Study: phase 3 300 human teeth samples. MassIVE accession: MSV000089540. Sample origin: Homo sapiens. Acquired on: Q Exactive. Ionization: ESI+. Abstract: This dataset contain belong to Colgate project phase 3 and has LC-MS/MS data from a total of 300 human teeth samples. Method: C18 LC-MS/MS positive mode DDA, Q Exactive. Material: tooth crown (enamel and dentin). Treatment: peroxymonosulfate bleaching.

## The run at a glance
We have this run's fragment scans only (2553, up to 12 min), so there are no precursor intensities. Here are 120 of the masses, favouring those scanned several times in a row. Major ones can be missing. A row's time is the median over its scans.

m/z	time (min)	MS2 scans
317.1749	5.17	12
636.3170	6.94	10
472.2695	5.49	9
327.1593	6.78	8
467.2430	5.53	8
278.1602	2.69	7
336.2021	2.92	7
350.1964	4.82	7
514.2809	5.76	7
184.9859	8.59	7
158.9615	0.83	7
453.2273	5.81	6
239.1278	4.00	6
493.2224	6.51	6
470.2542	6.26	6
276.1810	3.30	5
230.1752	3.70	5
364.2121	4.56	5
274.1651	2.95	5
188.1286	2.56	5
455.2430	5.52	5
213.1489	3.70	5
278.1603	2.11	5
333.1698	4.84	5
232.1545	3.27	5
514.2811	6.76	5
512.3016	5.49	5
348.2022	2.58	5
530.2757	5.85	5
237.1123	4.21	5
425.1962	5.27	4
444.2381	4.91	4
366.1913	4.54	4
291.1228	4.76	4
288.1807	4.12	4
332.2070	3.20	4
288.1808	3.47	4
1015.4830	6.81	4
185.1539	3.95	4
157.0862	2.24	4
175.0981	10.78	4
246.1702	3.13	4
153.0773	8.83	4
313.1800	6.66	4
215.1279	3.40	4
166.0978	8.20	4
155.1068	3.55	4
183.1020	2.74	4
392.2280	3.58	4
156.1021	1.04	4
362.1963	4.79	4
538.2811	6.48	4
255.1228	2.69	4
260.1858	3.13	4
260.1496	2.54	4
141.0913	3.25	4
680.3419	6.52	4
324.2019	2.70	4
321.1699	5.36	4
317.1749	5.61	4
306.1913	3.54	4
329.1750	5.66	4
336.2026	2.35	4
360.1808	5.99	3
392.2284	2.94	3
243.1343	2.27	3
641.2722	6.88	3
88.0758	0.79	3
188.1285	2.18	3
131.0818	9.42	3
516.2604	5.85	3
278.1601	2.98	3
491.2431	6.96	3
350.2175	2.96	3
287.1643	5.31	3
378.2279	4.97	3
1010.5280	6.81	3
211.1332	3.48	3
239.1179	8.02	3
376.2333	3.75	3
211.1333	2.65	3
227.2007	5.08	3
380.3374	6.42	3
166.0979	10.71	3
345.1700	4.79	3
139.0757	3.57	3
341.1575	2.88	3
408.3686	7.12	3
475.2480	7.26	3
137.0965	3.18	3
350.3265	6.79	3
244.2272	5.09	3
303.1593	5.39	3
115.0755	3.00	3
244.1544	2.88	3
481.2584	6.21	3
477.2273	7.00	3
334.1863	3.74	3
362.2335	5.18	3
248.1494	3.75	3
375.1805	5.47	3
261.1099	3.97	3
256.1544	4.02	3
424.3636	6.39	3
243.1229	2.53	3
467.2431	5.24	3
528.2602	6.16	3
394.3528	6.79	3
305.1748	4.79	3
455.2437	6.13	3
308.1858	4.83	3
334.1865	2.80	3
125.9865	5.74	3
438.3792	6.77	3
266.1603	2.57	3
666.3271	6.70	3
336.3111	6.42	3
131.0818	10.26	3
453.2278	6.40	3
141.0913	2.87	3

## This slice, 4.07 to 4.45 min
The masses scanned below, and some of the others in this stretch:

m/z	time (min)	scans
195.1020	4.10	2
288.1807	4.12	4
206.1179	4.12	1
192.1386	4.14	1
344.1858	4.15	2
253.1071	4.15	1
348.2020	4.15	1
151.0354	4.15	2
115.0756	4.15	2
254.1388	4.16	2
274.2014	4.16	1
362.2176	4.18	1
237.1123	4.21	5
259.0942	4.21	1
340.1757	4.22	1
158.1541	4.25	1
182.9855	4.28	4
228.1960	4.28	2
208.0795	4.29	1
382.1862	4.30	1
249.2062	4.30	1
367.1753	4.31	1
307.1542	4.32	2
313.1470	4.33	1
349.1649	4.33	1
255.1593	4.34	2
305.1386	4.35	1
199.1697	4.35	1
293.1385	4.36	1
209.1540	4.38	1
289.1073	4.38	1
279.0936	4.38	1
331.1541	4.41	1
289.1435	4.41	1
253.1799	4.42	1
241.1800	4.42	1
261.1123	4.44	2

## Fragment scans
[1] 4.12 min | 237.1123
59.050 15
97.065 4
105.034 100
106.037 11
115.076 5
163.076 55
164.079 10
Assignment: C13H17O4+; most likely C13H16O4 as [M+H]+. No structure assigned. Class: Benzene and substituted derivatives.
Peak assignments: 59.050: C3H7O+ loss of C10H10O3; 105.034: C7H5O+ loss of C6H12O3; 115.076: C6H11O2+ loss of C7H6O2; 163.076: C10H11O2+ loss of C3H6O2

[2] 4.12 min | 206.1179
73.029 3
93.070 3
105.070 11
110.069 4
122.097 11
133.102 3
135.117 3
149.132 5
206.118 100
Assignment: Tentative composition C12H16NO2+.
Chance of each structure for C12H15NO2 [M+H]+: 3-oxo-N-(2-phenylethyl)butanamide, CC(=O)CC(=O)NCCc1ccccc1 0.29; other 0.71
Peak assignments: 73.029: C3H5O2+ loss of C9H11N; 93.070: C7H9+ loss of C5H7NO2; 105.070: C8H9+ loss of C4H7NO2; 122.097: C8H12N+ loss of C4H4O2; 133.102: C10H13+ loss of C2H3NO2; 135.117: C10H15+ loss of C2HNO2; 206.118: C12H16NO2+ (precursor)

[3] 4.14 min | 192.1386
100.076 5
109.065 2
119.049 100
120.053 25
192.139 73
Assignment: Composition C12H18NO+; not identified further. Class: Benzene and substituted derivatives.
Peak assignments: 100.076: C5H10NO+ loss of C7H8; 119.049: C8H7O+ loss of C4H11N; 192.139: C12H18NO+ (precursor)

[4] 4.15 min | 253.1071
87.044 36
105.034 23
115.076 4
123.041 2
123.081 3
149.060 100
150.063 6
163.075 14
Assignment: C13H17O5+; most likely C13H16O5 as [M+H]+. No structure assigned. Class: Benzene and substituted derivatives.
Peak assignments: 87.044: C4H7O2+ loss of C9H10O3; 105.034: C7H5O+ loss of C6H12O4; 149.060: C9H9O2+ loss of C4H8O3; 163.075: C10H11O2+ loss of C3H6O3

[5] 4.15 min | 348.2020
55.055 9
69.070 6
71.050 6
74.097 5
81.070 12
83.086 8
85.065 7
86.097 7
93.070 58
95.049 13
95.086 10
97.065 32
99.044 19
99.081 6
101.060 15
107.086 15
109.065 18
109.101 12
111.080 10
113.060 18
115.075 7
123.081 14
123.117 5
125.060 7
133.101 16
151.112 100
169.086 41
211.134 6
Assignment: C16H30NO7+; most likely C16H26O7 as [M+NH4]+. No structure assigned.
Peak assignments: 55.055: C4H7+; 69.070: C5H9+; 71.050: C4H7O+; 81.070: C6H9+; 83.086: C6H11+; 85.065: C5H9O+; 93.070: C7H9+; 95.049: C6H7O+; 95.086: C7H11+; 97.065: C6H9O+; 99.044: C5H7O2+; 99.081: C6H11O+; 101.060: C5H9O2+; 107.086: C8H11+; 109.065: C7H9O+; 109.101: C8H13+; 111.080: C7H11O+; 113.060: C6H9O2+; 115.075: C6H11O2+; 123.117: C9H15+; 125.060: C7H9O2+; 133.101: C10H13+; 151.112: C10H15O+ loss of C6H15NO6; 169.086: C9H13O3+ loss of C7H17NO4; 211.134: C12H19O3+ loss of C4H11NO4

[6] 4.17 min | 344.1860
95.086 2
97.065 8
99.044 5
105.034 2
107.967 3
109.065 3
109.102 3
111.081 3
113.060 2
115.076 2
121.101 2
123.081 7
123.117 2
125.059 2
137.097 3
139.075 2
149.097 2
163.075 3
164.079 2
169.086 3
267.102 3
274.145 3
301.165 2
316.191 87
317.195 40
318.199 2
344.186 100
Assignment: Composition C20H26NO4+; not identified further.
Peak assignments: 97.065: C6H9O+; 99.044: C5H7O2+; 316.191: C19H26NO3+ loss of CO; 344.186: C20H26NO4+ (precursor)

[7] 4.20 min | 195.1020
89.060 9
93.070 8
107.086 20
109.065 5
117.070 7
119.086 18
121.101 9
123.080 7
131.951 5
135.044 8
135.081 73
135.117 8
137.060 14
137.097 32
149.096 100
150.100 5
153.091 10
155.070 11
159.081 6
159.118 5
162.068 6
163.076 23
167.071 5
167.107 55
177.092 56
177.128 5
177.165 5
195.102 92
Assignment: C11H15O3+; most likely C11H14O3 as [M+H]+. No structure assigned.
Peak assignments: 93.070: C7H9+ loss of C4H6O3; 107.086: C8H11+ loss of C3H4O3; 109.065: C7H9O+ loss of C4H6O2; 117.070: C9H9+ loss of C2H6O3; 119.086: C9H11+ loss of C2H4O3; 121.101: C9H13+ loss of C2H2O3; 135.044: C8H7O2+ loss of C3H8O; 135.081: C9H11O+ loss of C2H4O2; 137.060: C8H9O2+ loss of C3H6O; 137.097: C9H13O+ loss of C2H2O2; 149.096: C10H13O+ loss of CH2O2; 153.091: C9H13O2+ loss of C2H2O; 155.070: C8H11O3+ loss of C3H4; 159.081: C11H11O+ loss of 2 H2O; 163.076: C10H11O2+ loss of CH4O; 167.071: C9H11O3+ loss of C2H4; 167.107: C10H15O2+ loss of CO; 177.092: C11H13O2+ loss of H2O; 195.102: C11H15O3+ (precursor)

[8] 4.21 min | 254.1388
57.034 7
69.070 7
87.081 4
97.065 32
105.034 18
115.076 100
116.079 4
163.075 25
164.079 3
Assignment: Comes out with scan 1, and together they fit one molecule, C13H16O4, as [M+H]+ there and [M+NH4]+ here. That would make the ion C13H20NO4+.
Peak assignments: 57.034: C3H5O+ loss of C10H15NO3; 69.070: C5H9+ loss of C8H11NO4; 87.081: C5H11O+ loss of C8H9NO3; 97.065: C6H9O+ loss of C7H11NO3; 105.034: C7H5O+ loss of C6H15NO3; 115.076: C6H11O2+ loss of C7H9NO2; 163.075: C10H11O2+ loss of C3H9NO2

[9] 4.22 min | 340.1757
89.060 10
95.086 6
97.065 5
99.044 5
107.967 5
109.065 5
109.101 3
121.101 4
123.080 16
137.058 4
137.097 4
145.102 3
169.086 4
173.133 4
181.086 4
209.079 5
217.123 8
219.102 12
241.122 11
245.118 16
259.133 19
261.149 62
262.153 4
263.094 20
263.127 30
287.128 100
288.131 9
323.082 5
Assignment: C17H26NO6+; most likely C17H22O6 as [M+NH4]+. No structure assigned.
Peak assignments: 89.060: C4H9O2+; 95.086: C7H11+; 97.065: C6H9O+; 99.044: C5H7O2+; 109.065: C7H9O+; 169.086: C9H13O3+ loss of C8H13NO3; 217.123: C14H17O2+ loss of C3H9NO4; 219.102: C13H15O3+ loss of C4H11NO3; 241.122: C16H17O2+; 245.118: C15H17O3+; 259.133: C16H19O3+; 261.149: C16H21O3+ loss of CH5NO3; 263.127: C15H19O4+ loss of C2H7NO2; 287.128: C17H19O4+ loss of 2 H2O + NH3

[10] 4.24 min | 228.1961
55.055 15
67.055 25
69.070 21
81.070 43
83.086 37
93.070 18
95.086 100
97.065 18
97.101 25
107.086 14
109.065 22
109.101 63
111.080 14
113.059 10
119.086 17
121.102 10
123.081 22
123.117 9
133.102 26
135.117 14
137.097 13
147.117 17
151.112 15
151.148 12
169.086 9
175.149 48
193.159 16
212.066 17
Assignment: Composition C13H26NO2+; not identified further. Class: Fatty Acyls.
Peak assignments: 55.055: C4H7+ loss of C9H19NO2; 67.055: C5H7+ loss of C8H19NO2; 69.070: C5H9+ loss of C8H17NO2; 81.070: C6H9+ loss of C7H17NO2; 83.086: C6H11+ loss of C7H15NO2; 93.070: C7H9+; 95.086: C7H11+ loss of C6H15NO2; 97.065: C6H9O+ loss of C7H17NO; 97.101: C7H13+ loss of C6H13NO2; 107.086: C8H11+; 109.065: C7H9O+; 109.101: C8H13+ loss of C5H13NO2; 111.080: C7H11O+ loss of C6H15NO; 113.059: C6H9O2+ loss of C7H17N; 119.086: C9H11+; 121.102: C9H13+; 123.117: C9H15+ loss of C4H11NO2; 133.102: C10H13+; 135.117: C10H15+; 147.117: C11H15+; 151.112: C10H15O+; 151.148: C11H19+ loss of C2H7NO2; 175.149: C13H19+ loss of 2 H2O + NH3; 193.159: C13H21O+ loss of H2O + NH3

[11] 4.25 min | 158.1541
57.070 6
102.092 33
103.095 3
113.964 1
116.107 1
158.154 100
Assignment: C9H20NO+; most likely C9H19NO as [M+H]+. No structure assigned.
Peak assignments: 57.070: C4H9+ loss of C5H11NO; 102.092: C5H12NO+ loss of C4H8; 158.154: C9H20NO+ (precursor)

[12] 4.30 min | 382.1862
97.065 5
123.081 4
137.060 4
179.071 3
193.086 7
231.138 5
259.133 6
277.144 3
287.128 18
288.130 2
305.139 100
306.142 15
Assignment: C19H28NO7+; most likely C19H24O7 as [M+NH4]+. No structure assigned.
Peak assignments: 97.065: C6H9O+; 137.060: C8H9O2+; 193.086: C11H13O3+ loss of C8H15NO4; 231.138: C15H19O2+ loss of C4H9NO5; 259.133: C16H19O3+ loss of C3H9NO4; 287.128: C17H19O4+; 305.139: C17H21O5+ loss of C2H7NO2

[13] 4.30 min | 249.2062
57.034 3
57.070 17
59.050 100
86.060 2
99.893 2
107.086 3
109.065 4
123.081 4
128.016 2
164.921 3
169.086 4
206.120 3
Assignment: C13H29O4+; most likely C13H28O4 as [M+H]+. No structure assigned. Class: Organooxygen compounds.
Peak assignments: 57.070: C4H9+ loss of C9H20O4; 59.050: C3H7O+ loss of C10H22O3; 109.065: C7H9O+

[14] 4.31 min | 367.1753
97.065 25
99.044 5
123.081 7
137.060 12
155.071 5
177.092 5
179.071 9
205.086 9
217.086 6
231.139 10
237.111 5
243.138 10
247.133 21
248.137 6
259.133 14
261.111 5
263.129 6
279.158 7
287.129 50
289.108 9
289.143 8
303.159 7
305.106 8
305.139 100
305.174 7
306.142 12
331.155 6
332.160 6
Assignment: Composition C19H27O7+; not identified further. This ion alone may not settle the call.
Peak assignments: 97.065: C6H9O+; 99.044: C5H7O2+; 137.060: C8H9O2+; 155.071: C8H11O3+; 177.092: C11H13O2+ loss of C8H14O5; 179.071: C10H11O3+ loss of C9H16O4; 205.086: C12H13O3+ loss of C7H14O4; 217.086: C13H13O3+ loss of C6H14O4; 231.139: C15H19O2+ loss of C4H8O5; 237.111: C13H17O4+ loss of C6H10O3; 243.138: C16H19O2+ loss of C3H8O5; 247.133: C15H19O3+ loss of C4H8O4; 259.133: C16H19O3+ loss of C3H8O4; 263.129: C15H19O4+ loss of C4H8O3; 279.158: C16H23O4+ loss of C3H4O3; 287.129: C17H19O4+; 289.108: C16H17O5+; 289.143: C17H21O4+ loss of C2H6O3; 303.159: C18H23O4+ loss of CH2O2 + H2O; 305.139: C17H21O5+ loss of C2H6O2; 305.174: C18H25O4+ loss of CH2O3; 331.155: C19H23O5+ loss of 2 H2O

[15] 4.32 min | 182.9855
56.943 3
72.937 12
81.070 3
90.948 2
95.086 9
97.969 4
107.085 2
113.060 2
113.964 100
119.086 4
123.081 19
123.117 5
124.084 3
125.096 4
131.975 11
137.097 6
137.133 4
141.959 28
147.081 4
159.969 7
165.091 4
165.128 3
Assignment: Likely inorganic or metal-containing ion.

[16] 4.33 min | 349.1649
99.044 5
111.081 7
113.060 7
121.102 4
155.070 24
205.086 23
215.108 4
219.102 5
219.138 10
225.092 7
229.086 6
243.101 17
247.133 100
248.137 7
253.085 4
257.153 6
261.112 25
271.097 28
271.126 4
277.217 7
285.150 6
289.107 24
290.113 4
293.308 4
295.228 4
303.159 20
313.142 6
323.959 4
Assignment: C19H25O6+; most likely C19H24O6 as [M+H]+. No structure assigned.
Chance of each structure for C19H24O6 [M+H]+: xanthanthusin E, CC(C)C1=C(O)C(C(=O)O)=C(C2(C)CCCC(C)(C)C2=O)C(=O)C1=O 0.13; other 0.87
Peak assignments: 99.044: C5H7O2+; 111.081: C7H11O+; 113.060: C6H9O2+; 121.102: C9H13+; 155.070: C8H11O3+ loss of C11H14O3; 205.086: C12H13O3+ loss of C7H12O3; 219.102: C13H15O3+ loss of C6H10O3; 219.138: C14H19O2+ loss of C5H6O4; 229.086: C14H13O3+ loss of C5H12O3; 243.101: C15H15O3+ loss of C4H10O3; 247.133: C15H19O3+ loss of C4H6O3; 253.085: C16H13O3+; 257.153: C17H21O2+ loss of C2H4O4; 261.112: C15H17O4+ loss of C4H8O2; 271.097: C16H15O4+; 285.150: C18H21O3+ loss of CH2O2 + H2O; 289.107: C16H17O5+ loss of C3H8O; 303.159: C18H23O4+ loss of CH2O2

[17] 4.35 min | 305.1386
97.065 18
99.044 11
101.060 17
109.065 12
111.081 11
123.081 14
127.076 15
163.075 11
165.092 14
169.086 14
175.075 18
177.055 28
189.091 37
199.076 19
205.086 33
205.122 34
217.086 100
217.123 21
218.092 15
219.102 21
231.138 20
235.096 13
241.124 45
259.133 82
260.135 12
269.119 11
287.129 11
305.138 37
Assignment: Composition C17H21O5+; not identified further.
Peak assignments: 97.065: C6H9O+; 99.044: C5H7O2+; 101.060: C5H9O2+; 109.065: C7H9O+ loss of C10H12O4; 111.081: C7H11O+ loss of C10H10O4; 127.076: C7H11O2+ loss of C10H10O3; 163.075: C10H11O2+ loss of C7H10O3; 165.092: C10H13O2+ loss of C7H8O3; 169.086: C9H13O3+ loss of C8H8O2; 175.075: C11H11O2+ loss of C6H10O3; 177.055: C10H9O3+ loss of C7H12O2; 189.091: C12H13O2+ loss of C5H8O3; 199.076: C13H11O2+ loss of C4H10O3; 205.086: C12H13O3+ loss of C5H8O2; 205.122: C13H17O2+ loss of C4H4O3; 217.086: C13H13O3+ loss of C4H8O2; 217.123: C14H17O2+ loss of C3H4O3; 219.102: C13H15O3+ loss of C4H6O2; 231.138: C15H19O2+ loss of C2H2O3; 235.096: C13H15O4+ loss of C4H6O; 241.124: C16H17O2+ loss of CH2O2 + H2O; 259.133: C16H19O3+ loss of CH2O2; 269.119: C17H17O3+ loss of 2 H2O; 287.129: C17H19O4+ loss of H2O; 305.138: C17H21O5+ (precursor)

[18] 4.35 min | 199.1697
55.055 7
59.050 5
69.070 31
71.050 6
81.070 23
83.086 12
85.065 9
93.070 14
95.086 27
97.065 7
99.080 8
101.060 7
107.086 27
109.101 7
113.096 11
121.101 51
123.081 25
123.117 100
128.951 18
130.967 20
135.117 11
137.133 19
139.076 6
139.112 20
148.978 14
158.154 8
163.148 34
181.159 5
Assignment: C12H23O2+; most likely C12H22O2 as [M+H]+. No structure assigned.
Peak assignments: 55.055: C4H7+ loss of C8H16O2; 59.050: C3H7O+ loss of C9H16O; 69.070: C5H9+ loss of C7H14O2; 71.050: C4H7O+ loss of C8H16O; 81.070: C6H9+ loss of C6H14O2; 83.086: C6H11+ loss of C6H12O2; 85.065: C5H9O+ loss of C7H14O; 93.070: C7H9+; 95.086: C7H11+ loss of C5H12O2; 97.065: C6H9O+ loss of C6H14O; 99.080: C6H11O+ loss of C6H12O; 101.060: C5H9O2+ loss of C7H14; 107.086: C8H11+; 109.101: C8H13+ loss of C4H10O2; 113.096: C7H13O+ loss of C5H10O; 121.101: C9H13+; 123.117: C9H15+ loss of C3H8O2; 135.117: C10H15+; 137.133: C10H17+ loss of C2H6O2; 139.112: C9H15O+ loss of C3H8O; 163.148: C12H19+ loss of 2 H2O; 181.159: C12H21O+ loss of H2O

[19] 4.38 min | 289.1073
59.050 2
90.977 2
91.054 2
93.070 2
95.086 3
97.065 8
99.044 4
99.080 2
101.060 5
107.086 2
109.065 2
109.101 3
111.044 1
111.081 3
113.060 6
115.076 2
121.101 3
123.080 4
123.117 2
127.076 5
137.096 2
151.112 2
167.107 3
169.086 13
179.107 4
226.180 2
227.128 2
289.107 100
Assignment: Tentative formulas, best first: C16H17O5+ 0.89. The first would be C16H16O5 as [M+H]+. Under C16H17O5+: assigned ions: 169.086 C9H13O3+, 137.096 C9H13O+, 127.076 C7H11O2+, 121.101 C9H13+, 115.076 C6H11O2+, 113.060 C6H9O2+, 111.081 C7H11O+, 111.044 C6H7O2+, 109.101 C8H13+, 109.065 C7H9O+, 107.086 C8H11+, 101.060 C5H9O2+, 99.080 C6H11O+, 99.044 C5H7O2+, 97.065 C6H9O+, 95.086 C7H11+, 93.070 C7H9+, 91.054 C7H7+, 59.050 C3H7O+.

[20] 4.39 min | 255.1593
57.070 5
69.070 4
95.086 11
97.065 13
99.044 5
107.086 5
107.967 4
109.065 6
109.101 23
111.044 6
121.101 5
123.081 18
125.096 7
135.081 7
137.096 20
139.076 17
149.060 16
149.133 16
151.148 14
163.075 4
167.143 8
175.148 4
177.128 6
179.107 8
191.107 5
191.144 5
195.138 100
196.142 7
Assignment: C14H23O4+; most likely C14H22O4 as [M+H]+. No structure assigned.
Peak assignments: 57.070: C4H9+ loss of C10H14O4; 95.086: C7H11+ loss of C7H12O4; 97.065: C6H9O+ loss of C8H14O3; 99.044: C5H7O2+ loss of C9H16O2; 107.086: C8H11+ loss of C6H12O4; 109.065: C7H9O+ loss of C7H14O3; 109.101: C8H13+ loss of C6H10O4; 111.044: C6H7O2+ loss of C8H16O2; 121.101: C9H13+ loss of C5H10O4; 125.096: C8H13O+ loss of C6H10O3; 135.081: C9H11O+ loss of C5H12O3; 137.096: C9H13O+ loss of C5H10O3; 139.076: C8H11O2+ loss of C6H12O2; 149.133: C11H17+ loss of C3H6O4; 151.148: C11H19+ loss of C3H4O4; 167.143: C11H19O+ loss of C3H4O3; 175.148: C13H19+ loss of CH4O4; 177.128: C12H17O+ loss of C2H6O3; 179.107: C11H15O2+ loss of C3H8O2; 191.107: C12H15O2+; 191.144: C13H19O+ loss of CH2O2 + H2O; 195.138: C12H19O2+ loss of C2H4O2

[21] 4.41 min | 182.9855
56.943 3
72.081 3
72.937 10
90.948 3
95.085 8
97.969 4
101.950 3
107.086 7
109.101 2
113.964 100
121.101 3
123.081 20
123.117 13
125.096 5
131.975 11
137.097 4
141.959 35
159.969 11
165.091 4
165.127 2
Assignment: Probably not a sample metabolite as such: iron adduct ion, FeC5H7N2O2+.

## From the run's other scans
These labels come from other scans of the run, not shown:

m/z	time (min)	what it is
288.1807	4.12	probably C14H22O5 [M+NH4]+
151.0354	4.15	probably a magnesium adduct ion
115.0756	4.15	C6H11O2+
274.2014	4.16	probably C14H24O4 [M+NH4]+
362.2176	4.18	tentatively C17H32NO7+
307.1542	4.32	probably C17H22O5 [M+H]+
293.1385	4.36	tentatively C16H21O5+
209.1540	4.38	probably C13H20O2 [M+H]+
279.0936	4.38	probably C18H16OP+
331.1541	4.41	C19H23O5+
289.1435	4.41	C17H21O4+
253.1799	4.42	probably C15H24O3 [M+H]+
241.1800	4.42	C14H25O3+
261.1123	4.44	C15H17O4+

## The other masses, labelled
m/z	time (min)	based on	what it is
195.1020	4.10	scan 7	probably C11H14O3 [M+H]+
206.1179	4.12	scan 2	tentatively C12H16NO2+
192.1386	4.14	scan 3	C12H18NO+
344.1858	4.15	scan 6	C20H26NO4+
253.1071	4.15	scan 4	probably C13H16O5 [M+H]+
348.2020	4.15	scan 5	probably C16H26O7 [M+NH4]+
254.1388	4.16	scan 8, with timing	probably [M+NH4]+ of the molecule that gives 237.1123 (C13H16O4)
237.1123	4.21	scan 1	probably C13H16O4 [M+H]+
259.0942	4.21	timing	probably [M+Na]+ of the molecule that gives 237.1123 (C13H16O4)
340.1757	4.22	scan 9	probably C17H22O6 [M+NH4]+
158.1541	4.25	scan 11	probably C9H19NO [M+H]+
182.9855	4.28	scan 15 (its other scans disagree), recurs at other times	probably an inorganic or metal-containing ion (perhaps background, or a peak's tail)
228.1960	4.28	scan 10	C13H26NO2+
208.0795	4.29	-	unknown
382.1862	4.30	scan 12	probably C19H24O7 [M+NH4]+
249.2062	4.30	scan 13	probably C13H28O4 [M+H]+
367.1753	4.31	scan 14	probably C19H27O7+
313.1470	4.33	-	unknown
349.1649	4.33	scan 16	probably C19H24O6 [M+H]+
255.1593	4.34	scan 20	probably C14H22O4 [M+H]+
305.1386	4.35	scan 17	C17H21O5+
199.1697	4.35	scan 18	probably C12H22O2 [M+H]+
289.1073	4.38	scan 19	unknown

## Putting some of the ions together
- At 4.21 min, 3 masses probably come from one molecule, C13H16O4: 237.1123 [M+H]+, 259.0942 [M+Na]+ and 254.1388 [M+NH4]+.